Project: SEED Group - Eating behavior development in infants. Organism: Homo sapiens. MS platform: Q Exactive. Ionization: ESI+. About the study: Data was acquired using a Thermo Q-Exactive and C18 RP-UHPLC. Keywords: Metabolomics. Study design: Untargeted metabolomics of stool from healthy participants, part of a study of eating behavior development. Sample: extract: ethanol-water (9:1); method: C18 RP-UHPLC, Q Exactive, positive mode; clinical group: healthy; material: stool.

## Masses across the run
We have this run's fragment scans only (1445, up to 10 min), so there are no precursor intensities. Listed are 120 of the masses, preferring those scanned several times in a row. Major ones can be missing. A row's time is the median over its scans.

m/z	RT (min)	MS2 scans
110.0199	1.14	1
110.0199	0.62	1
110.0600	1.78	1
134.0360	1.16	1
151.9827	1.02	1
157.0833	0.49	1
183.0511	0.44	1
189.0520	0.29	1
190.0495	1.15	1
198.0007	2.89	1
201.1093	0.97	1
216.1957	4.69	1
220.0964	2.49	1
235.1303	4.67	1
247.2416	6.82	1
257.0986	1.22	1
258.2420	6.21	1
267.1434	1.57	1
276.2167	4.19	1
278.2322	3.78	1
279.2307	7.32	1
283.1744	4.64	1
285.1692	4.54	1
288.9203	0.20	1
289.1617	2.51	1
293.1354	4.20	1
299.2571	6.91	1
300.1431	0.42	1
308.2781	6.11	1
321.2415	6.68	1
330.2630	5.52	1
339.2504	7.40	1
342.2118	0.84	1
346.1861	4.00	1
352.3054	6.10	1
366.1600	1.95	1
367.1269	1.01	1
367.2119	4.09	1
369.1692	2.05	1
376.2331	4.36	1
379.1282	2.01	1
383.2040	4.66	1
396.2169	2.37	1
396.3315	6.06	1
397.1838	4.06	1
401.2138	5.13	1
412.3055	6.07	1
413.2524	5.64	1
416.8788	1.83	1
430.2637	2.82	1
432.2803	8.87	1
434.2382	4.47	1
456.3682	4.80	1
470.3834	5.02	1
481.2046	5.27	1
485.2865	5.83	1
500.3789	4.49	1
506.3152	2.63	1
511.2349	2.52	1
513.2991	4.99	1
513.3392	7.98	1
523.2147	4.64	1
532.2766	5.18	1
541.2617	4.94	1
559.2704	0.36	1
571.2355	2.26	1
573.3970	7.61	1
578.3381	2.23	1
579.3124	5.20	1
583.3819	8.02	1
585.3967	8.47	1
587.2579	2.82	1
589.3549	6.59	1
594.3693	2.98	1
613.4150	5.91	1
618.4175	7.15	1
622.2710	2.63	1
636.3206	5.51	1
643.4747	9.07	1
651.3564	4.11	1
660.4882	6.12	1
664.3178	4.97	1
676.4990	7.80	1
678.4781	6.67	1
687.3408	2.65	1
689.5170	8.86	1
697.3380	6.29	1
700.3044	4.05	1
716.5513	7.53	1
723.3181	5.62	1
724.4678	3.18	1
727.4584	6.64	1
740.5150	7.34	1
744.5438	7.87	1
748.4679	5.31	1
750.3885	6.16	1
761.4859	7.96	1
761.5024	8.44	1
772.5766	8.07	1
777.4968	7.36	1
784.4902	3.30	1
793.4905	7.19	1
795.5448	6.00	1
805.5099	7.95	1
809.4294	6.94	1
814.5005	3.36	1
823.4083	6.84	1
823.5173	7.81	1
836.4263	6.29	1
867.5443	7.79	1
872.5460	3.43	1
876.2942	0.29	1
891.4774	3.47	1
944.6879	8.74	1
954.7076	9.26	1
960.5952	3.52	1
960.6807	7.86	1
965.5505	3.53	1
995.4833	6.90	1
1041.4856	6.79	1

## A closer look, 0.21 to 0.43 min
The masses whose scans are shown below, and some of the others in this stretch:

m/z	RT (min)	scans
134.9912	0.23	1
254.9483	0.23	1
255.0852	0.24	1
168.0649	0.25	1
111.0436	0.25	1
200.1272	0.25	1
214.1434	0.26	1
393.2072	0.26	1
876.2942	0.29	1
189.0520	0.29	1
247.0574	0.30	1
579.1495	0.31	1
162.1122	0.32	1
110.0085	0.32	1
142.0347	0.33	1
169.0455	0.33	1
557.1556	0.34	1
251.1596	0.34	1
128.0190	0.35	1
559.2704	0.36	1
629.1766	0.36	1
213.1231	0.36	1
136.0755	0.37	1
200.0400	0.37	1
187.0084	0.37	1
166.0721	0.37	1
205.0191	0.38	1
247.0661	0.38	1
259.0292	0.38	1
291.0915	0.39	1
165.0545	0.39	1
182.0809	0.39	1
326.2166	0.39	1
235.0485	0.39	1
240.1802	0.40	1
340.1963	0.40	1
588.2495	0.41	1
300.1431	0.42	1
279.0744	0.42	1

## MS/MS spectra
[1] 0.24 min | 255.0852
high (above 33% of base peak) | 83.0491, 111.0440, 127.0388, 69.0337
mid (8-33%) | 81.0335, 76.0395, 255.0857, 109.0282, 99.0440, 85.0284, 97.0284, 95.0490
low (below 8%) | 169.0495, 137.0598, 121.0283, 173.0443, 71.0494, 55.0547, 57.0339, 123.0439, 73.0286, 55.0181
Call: Composition C12H15O6+; not identified further.
Peaks:
  55.0547 C4H7+
  57.0339 C3H5O+
  69.0337 C4H5O+
  71.0494 C4H7O+
  73.0286 C3H5O2+
  81.0335 C5H5O+
  83.0491 C5H7O+
  85.0284 C4H5O2+
  95.0490 C6H7O+
  97.0284 C5H5O2+
  99.0440 C5H7O2+
  109.0282 C6H5O2+
  111.0440 C6H7O2+
  121.0283 C7H5O2+
  123.0439 C7H7O2+
  127.0388 C6H7O3+
  137.0598 C8H9O2+
  169.0495 C8H9O4+ (C4H6O2 lost)
  173.0443 C7H9O5+ (C5H6O lost)
  255.0857 C12H15O6+ (precursor)

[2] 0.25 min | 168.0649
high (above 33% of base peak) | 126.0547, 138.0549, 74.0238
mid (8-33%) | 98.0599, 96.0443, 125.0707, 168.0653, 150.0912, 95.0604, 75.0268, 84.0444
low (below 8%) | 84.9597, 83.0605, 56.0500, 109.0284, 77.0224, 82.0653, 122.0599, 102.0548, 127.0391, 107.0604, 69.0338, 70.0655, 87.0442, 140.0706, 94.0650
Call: Composition C8H10NO3+; not identified further.
Peaks:
  56.0500 C3H6N+
  69.0338 C4H5O+ (C4H5NO2 lost)
  70.0655 C4H8N+ (C4H2O3 lost)
  74.0238 C2H4NO2+ (C6H6O lost)
  77.0224 C2H5O3+ (C6H5N lost)
  82.0653 C5H8N+ (C3H2O3 lost)
  84.0444 C4H6NO+ (C4H4O2 lost)
  87.0442 C4H7O2+ (C4H3NO lost)
  94.0650 C6H8N+ (C2H2O3 lost)
  96.0443 C5H6NO+ (C3H4O2 lost)
  98.0599 C5H8NO+ (C3H2O2 lost)
  102.0548 C4H8NO2+ (C4H2O lost)
  109.0284 C6H5O2+ (C2H5NO lost)
  122.0599 C7H8NO+ (CH2O2 lost)
  126.0547 C6H8NO2+ (C2H2O lost)
  127.0391 C6H7O3+ (C2H3N lost)
  138.0549 C7H8NO2+ (CH2O lost)
  140.0706 C7H10NO2+ (CO lost)
  168.0653 C8H10NO3+ (precursor)

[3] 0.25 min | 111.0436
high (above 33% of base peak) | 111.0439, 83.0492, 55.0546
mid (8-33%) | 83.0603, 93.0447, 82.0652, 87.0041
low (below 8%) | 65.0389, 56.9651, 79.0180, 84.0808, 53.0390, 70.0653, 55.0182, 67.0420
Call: Composition C6H7O2+; not identified further. This ion alone may not settle the call.
Peaks:
  55.0546 C4H7+ (C2O2 lost)
  65.0389 C5H5+ (CH2O2 lost)
  79.0180 C5H3O+ (CH4O lost)
  83.0492 C5H7O+ (CO lost)
  111.0439 C6H7O2+ (precursor)

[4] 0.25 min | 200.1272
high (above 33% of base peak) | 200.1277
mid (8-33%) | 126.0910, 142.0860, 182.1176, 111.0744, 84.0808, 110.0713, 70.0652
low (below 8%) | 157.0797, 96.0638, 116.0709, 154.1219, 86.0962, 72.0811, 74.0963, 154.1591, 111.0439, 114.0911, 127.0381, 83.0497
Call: Composition C10H18NO3+; not identified further.
Peaks:
  70.0652 C4H8N+
  72.0811 C4H10N+
  74.0963 C4H12N+
  83.0497 C5H7O+
  84.0808 C5H10N+
  86.0962 C5H12N+
  111.0439 C6H7O2+ (C4H11NO lost)
  114.0911 C6H12NO+ (C4H6O2 lost)
  116.0709 C5H10NO2+ (C5H8O lost)
  126.0910 C7H12NO+ (C3H6O2 lost)
  127.0381 C6H7O3+ (C4H11N lost)
  142.0860 C7H12NO2+ (C3H6O lost)
  154.1219 C9H16NO+ (CH2O2 lost)
  182.1176 C10H16NO2+ (H2O lost)
  200.1277 C10H18NO3+ (precursor)

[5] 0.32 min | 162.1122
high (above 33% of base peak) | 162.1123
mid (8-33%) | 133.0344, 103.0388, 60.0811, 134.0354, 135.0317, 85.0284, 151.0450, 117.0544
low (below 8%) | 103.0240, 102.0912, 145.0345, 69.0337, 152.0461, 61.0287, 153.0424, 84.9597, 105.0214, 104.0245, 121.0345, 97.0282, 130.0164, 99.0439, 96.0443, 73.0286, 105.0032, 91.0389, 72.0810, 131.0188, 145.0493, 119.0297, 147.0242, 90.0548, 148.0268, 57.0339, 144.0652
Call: Composition C7H16NO3+; not identified further.

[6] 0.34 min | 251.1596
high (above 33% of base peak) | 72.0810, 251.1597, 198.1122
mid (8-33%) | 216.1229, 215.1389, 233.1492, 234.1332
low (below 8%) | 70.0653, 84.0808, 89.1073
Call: C10H23N2O5+; most likely C10H22N2O5 as [M+H]+. No structure assigned.
Peaks:
  70.0653 C4H8N+
  72.0810 C4H10N+
  84.0808 C5H10N+
  89.1073 C4H13N2+
  198.1122 C10H16NO3+ (2 H2O + NH3 lost)
  215.1389 C10H19N2O3+ (2 H2O lost)
  216.1229 C10H18NO4+ (H2O + NH3 lost)
  233.1492 C10H21N2O4+ (H2O lost)
  234.1332 C10H20NO5+ (NH3 lost)
  251.1597 C10H23N2O5+ (precursor)
Ranked candidates for C10H22N2O5 [M+H]+:
  5% NCCCCNCC(=O)C(O)C(O)C(O)CO (in silico)
  4% NCCCCNC1C(O)OC(CO)C(O)C1O (in silico)
  4% NCCCCNCC1(O)OC(CO)C(O)C1O (in silico)
  3% NCCCCNC(C=O)C(O)C(O)C(O)CO (in silico)
  84% not listed

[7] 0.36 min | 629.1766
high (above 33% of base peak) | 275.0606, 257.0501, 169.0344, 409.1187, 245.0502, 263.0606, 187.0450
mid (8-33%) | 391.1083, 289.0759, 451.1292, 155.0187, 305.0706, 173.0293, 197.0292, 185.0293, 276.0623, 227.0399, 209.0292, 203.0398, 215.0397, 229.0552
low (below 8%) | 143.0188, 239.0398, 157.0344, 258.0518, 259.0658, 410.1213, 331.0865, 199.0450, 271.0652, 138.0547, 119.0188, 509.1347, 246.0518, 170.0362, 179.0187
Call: Precursor loses C12H20O10 to 305.0706. Ranked ion formulas (unconfirmed): C31H34O12P+, score 0.09; C21H33N4O18+, score 0.08.

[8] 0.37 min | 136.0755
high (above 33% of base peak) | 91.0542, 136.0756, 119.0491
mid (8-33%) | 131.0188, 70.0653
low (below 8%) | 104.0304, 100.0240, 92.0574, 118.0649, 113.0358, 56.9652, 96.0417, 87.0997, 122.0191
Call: Composition C8H10NO+; not identified further. This scan alone may not settle the call.
Peaks:
  70.0653 C4H8N+ (C4H2O lost)
  91.0542 C7H7+ (CH3NO lost)
  119.0491 C8H7O+ (NH3 lost)
  136.0756 C8H10NO+ (precursor)

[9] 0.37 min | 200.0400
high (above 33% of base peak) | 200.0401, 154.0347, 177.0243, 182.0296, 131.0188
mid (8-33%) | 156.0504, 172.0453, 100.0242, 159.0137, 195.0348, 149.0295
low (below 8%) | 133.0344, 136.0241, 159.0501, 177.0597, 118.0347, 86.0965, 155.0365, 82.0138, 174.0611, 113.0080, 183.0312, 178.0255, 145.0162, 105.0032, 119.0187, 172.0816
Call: Precursor loses H2O to 182.0296, CO to 172.0453, CO2 to 156.0504, CH2O2 to 154.0347.

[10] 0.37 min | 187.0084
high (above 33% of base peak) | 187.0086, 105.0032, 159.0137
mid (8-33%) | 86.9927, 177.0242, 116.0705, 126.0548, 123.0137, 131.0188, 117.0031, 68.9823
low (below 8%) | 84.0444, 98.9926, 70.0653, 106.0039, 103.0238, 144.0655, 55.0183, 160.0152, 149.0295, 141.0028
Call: Precursor loses CO to 159.0137.

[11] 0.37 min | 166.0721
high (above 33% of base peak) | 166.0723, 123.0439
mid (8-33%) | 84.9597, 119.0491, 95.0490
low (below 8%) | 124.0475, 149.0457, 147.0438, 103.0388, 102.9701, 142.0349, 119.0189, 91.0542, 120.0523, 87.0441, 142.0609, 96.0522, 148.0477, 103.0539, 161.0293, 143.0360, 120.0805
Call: C6H8N5O+; most likely C6H7N5O as [M+H]+. No structure assigned.

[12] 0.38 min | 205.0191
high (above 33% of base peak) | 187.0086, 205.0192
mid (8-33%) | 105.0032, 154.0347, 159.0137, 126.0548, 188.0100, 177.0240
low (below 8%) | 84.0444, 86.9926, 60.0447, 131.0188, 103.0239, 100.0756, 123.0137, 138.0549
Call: Precursor loses H2O to 187.0086, CH2O2 to 159.0137. Ranked ion formulas (unconfirmed): C6H10N2O2PS+, score 0.10.

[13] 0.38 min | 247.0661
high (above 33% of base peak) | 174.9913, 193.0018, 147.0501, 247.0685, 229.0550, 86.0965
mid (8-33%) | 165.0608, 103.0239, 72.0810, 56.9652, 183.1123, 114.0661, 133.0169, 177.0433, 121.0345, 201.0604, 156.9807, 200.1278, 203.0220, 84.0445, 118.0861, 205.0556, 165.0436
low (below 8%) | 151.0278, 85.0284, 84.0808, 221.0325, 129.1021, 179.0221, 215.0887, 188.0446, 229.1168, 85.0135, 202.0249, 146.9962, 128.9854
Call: Precursor loses H2O to 229.0550. Fragments with one fitting formula: 114.0661 C4H8N3O+.

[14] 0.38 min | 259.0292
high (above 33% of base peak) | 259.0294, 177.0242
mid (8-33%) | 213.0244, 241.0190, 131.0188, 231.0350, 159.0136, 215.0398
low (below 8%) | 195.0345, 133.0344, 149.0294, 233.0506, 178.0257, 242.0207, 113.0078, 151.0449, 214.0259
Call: Precursor loses H2O to 241.0190, CO to 231.0350, CO2 to 215.0398, CH2O2 to 213.0244. Ranked ion formulas (unconfirmed): C9H12N2O3PS+, score 0.12.

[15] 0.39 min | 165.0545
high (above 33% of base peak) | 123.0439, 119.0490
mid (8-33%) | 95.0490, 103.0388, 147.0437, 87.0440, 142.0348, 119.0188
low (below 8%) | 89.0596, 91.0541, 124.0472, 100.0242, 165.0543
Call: Composition C9H9O3+; not identified further.
Peaks:
  91.0541 C7H7+ (C2H2O3 lost)
  95.0490 C6H7O+ (C3H2O2 lost)
  119.0490 C8H7O+ (CH2O2 lost)
  123.0439 C7H7O2+ (C2H2O lost)
  147.0437 C9H7O2+ (H2O lost)
  165.0543 C9H9O3+ (precursor)

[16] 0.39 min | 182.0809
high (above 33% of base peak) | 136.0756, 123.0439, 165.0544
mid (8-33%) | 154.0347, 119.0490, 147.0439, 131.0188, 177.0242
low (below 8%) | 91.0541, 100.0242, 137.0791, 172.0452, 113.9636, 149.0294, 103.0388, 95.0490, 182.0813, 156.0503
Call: C9H11NO3, [M+H]+: Tyrosine or an isomer (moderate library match). NC(Cc1ccc(O)cc1)C(=O)O.
Peaks:
  91.0541 C7H7+ (C2H5NO3 lost)
  95.0490 C6H7O+ (C3H5NO2 lost)
  119.0490 C8H7O+ (CH5NO2 lost)
  123.0439 C7H7O2+ (C2H5NO lost)
  136.0756 C8H10NO+ (CH2O2 lost)
  147.0439 C9H7O2+ (H2O + NH3 lost)
  165.0544 C9H9O3+ (NH3 lost)
  182.0813 C9H12NO3+ (precursor)

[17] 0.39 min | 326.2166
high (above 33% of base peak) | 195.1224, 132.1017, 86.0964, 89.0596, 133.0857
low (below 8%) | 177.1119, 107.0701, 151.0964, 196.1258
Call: Best ion formula, uncertain: C14H32NO7+. This ion alone may not settle the call.
Peaks:
  86.0964 C5H12N+
  89.0596 C4H9O2+
  107.0701 C4H11O3+
  132.1017 C6H14NO2+
  151.0964 C6H15O4+
  177.1119 C8H17O4+
  195.1224 C8H19O5+

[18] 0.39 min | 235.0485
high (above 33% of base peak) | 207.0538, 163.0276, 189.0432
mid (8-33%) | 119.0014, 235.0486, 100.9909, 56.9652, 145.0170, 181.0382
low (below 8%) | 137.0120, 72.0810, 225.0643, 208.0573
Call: Likely metal adduct ion.

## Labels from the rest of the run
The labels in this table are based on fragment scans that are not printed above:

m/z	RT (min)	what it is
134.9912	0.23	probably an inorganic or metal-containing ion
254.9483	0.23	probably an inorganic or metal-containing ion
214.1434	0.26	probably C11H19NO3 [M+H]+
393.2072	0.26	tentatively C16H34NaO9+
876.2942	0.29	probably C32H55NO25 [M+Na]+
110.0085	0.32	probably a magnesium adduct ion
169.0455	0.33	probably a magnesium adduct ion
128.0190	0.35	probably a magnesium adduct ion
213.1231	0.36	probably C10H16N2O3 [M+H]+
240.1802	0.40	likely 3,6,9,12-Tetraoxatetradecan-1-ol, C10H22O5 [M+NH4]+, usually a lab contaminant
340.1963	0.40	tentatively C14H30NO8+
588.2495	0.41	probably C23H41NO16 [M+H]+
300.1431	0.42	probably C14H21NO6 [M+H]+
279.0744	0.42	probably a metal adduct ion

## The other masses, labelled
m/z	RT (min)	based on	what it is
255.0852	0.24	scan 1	C12H15O6+
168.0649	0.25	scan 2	C8H10NO3+
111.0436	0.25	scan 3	probably C6H7O2+
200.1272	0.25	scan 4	C10H18NO3+
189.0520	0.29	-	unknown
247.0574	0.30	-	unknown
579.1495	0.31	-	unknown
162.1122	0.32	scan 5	probably C7H16NO3+
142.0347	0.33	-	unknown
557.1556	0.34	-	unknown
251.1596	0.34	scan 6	probably C10H22N2O5 [M+H]+
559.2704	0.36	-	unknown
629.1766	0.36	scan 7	unknown
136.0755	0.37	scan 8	probably C8H10NO+
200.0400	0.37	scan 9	unknown
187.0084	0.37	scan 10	unknown
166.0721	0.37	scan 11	probably C6H7N5O [M+H]+
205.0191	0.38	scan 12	unknown
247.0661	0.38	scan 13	unknown
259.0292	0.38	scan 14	unknown
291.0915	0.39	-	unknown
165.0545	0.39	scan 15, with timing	probably [M+H-NH3]+ of the molecule that gives 182.0809 (tentatively Tyrosine or an isomer)
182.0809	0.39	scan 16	tentatively Tyrosine or an isomer, C9H11NO3 [M+H]+
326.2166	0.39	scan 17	tentatively C14H32NO7+
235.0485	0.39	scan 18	probably a metal adduct ion

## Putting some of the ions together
- At 0.39 min, 2 masses probably come from one molecule, tentatively Tyrosine or an isomer (C9H11NO3): 182.0809 [M+H]+ and 165.0545 [M+H-NH3]+.